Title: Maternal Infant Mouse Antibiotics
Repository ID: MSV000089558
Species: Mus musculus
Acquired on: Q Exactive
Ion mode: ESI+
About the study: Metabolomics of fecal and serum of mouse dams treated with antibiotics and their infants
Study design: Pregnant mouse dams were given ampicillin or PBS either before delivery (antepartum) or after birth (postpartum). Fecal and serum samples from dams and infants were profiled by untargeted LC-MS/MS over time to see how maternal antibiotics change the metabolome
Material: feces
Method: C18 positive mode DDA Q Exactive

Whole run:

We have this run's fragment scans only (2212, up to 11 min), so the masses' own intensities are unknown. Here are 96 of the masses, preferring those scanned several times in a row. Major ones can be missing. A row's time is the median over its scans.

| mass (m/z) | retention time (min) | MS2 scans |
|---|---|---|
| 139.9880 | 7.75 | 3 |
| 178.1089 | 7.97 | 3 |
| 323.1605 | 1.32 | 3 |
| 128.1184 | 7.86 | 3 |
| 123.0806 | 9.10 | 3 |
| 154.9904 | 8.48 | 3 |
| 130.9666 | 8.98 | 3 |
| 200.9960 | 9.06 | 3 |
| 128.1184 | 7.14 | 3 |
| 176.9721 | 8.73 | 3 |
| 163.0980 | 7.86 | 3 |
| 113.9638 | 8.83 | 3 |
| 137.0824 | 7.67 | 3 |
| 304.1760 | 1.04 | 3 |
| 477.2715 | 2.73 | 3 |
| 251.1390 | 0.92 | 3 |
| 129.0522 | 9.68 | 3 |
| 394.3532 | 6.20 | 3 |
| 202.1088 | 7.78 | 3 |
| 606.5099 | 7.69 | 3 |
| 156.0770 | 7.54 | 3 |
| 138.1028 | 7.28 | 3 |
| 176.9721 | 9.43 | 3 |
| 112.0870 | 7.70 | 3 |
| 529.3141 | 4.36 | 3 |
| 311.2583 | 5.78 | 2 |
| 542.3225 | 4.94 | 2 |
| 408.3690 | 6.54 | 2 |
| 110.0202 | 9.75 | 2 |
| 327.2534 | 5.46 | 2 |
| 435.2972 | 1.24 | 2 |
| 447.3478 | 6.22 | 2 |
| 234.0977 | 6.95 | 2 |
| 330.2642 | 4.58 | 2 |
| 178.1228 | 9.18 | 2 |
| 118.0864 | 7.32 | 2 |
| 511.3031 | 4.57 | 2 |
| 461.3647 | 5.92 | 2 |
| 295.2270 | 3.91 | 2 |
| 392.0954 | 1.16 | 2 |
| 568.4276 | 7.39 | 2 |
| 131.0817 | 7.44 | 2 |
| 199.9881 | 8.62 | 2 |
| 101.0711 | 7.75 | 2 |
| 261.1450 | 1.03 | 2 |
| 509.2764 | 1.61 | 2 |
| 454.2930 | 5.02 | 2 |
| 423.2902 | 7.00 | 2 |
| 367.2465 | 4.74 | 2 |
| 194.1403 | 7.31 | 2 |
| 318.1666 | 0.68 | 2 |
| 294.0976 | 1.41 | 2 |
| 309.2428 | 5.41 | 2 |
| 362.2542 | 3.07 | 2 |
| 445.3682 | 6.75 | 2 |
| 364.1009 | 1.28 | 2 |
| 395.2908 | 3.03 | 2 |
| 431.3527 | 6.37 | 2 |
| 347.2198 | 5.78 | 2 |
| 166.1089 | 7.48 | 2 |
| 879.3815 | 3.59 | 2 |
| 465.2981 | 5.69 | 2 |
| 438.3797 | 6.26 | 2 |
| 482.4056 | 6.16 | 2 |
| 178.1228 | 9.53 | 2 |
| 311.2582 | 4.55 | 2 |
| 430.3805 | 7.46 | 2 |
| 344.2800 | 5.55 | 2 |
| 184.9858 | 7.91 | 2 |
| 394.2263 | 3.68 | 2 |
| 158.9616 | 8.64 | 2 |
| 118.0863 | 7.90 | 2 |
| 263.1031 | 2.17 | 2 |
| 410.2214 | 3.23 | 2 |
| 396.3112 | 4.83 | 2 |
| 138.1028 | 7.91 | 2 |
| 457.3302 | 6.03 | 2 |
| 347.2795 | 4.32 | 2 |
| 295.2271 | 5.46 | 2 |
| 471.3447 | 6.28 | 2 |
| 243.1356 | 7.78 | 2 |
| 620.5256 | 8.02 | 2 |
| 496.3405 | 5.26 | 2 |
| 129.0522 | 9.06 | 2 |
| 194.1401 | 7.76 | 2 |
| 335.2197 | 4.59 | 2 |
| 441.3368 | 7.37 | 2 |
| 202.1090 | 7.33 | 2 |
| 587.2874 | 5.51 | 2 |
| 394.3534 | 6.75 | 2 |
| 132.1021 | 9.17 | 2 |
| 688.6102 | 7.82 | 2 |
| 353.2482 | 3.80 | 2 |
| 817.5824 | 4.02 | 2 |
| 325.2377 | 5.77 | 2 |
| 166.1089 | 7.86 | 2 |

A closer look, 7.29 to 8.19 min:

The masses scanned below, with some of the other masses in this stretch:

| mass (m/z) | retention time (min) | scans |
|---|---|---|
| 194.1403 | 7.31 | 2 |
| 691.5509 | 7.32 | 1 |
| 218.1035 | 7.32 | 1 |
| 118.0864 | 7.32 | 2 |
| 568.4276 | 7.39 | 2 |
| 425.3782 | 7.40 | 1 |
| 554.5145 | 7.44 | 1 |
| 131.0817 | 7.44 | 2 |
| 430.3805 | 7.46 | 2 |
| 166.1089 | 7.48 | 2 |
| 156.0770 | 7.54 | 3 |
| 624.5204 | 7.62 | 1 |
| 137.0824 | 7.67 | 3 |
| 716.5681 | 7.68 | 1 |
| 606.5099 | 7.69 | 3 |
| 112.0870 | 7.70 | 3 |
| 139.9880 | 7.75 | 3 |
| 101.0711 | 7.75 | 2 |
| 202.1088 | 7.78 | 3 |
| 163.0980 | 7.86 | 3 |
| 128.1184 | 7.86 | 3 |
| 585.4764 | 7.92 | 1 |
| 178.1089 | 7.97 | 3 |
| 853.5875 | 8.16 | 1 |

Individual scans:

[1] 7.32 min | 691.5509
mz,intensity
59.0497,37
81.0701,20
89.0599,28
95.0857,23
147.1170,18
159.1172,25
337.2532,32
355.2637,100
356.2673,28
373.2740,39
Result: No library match. Tentative formulas, best first: C42H75O7+, score 0.88. The first would be C42H74O7 as [M+H]+. Under C42H75O7+: assigned product ions: 373.2740 C24H37O3+, 355.2637 C24H35O2+, 337.2532 C24H33O+, 159.1172 C12H15+, 147.1170 C11H15+, 95.0857 C7H11+, 81.0701 C6H9+, 59.0497 C3H7O+.

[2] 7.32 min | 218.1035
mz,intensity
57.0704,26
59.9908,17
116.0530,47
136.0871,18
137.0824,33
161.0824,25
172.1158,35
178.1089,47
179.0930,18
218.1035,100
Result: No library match. Formula: undetermined. Fragments with one fitting formula: 161.0824 C8H9N4+, 137.0824 C6H9N4+, 136.0871 C7H10N3+, 57.0704 C4H9+.

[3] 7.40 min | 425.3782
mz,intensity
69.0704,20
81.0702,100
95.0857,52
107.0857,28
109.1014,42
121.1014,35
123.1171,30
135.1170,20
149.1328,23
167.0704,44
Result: Composition C30H49O+; not identified further. (p = 1.00).
Assigned peaks:
69.0704 C5H9+
81.0702 C6H9+
95.0857 C7H11+
107.0857 C8H11+
109.1014 C8H13+
123.1171 C9H15+
135.1170 C10H15+
149.1328 C11H17+

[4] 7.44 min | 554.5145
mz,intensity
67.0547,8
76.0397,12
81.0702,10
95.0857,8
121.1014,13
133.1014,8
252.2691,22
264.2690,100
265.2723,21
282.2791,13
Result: Composition C34H68NO4+; not identified further. (p = 1.00).
Assigned peaks:
67.0547 C5H7+
76.0397 C2H6NO2+
81.0702 C6H9+
95.0857 C7H11+
133.1014 C10H13+
252.2691 C17H34N+
264.2690 C18H34N+
282.2791 C18H36NO+

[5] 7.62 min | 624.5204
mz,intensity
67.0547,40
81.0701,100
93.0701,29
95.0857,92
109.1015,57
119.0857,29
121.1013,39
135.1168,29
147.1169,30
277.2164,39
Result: Likely formula C37H66O6 ([M+NH4]+, ion C37H70NO6+). (p = 0.77).
Assigned peaks:
67.0547 C5H7+
81.0701 C6H9+
93.0701 C7H9+
95.0857 C7H11+
109.1015 C8H13+
119.0857 C9H11+
135.1168 C10H15+
147.1169 C11H15+
277.2164 C18H29O2+

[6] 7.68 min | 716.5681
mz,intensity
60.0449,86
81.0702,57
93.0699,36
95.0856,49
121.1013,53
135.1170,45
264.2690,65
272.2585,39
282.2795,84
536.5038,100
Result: [M+H]+ of HexCer 34:1;O3, C40H77NO9. (p = 0.93).
Assigned peaks:
60.0449 C2H6NO+
81.0702 C6H9+
93.0699 C7H9+
95.0856 C7H11+
135.1170 C10H15+
264.2690 C18H34N+
272.2585 C16H34NO2+
282.2795 C18H36NO+
536.5038 C34H66NO3+

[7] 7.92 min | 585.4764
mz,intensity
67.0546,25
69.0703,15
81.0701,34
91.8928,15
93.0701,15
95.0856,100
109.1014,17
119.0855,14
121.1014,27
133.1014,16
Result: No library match. Formula: undetermined. Fragments with one fitting formula: 133.1014 C10H13+, 119.0855 C9H11+, 109.1014 C8H13+, 95.0856 C7H11+, 93.0701 C7H9+, 81.0701 C6H9+, 69.0703 C5H9+, 67.0546 C5H7+.

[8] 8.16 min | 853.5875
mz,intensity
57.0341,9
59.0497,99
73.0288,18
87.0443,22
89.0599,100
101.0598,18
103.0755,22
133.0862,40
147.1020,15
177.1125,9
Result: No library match. Formula: undetermined. Fragments with one fitting formula: 147.1020 C7H15O3+, 133.0862 C6H13O3+, 103.0755 C5H11O2+, 101.0598 C5H9O2+, 89.0599 C4H9O2+, 87.0443 C4H7O2+, 73.0288 C3H5O2+, 59.0497 C3H7O+, 57.0341 C3H5O+.

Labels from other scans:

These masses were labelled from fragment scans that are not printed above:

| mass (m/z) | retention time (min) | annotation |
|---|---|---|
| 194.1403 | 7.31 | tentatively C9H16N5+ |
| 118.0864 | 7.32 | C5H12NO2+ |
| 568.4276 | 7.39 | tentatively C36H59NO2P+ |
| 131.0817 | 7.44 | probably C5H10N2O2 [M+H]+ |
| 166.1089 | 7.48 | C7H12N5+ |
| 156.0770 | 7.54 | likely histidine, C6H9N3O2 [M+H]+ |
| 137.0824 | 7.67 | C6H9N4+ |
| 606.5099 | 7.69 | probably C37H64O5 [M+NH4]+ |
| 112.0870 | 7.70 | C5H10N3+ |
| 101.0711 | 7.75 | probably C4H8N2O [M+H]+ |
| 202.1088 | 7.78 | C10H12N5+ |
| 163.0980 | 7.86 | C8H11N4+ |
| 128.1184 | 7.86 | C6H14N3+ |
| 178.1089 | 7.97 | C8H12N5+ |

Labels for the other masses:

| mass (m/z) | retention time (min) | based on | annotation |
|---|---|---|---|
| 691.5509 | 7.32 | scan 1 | unlabelled |
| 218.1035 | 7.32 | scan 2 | unlabelled |
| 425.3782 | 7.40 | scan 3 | C30H49O+ |
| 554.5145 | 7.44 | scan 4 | C34H68NO4+ |
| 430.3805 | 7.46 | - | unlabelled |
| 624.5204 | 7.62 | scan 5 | probably C37H66O6 [M+NH4]+ |
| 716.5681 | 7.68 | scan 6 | HexCer 34:1;O3, C40H77NO9 [M+H]+ |
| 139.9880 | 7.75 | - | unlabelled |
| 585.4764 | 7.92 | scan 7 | unlabelled |
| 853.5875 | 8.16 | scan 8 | unlabelled |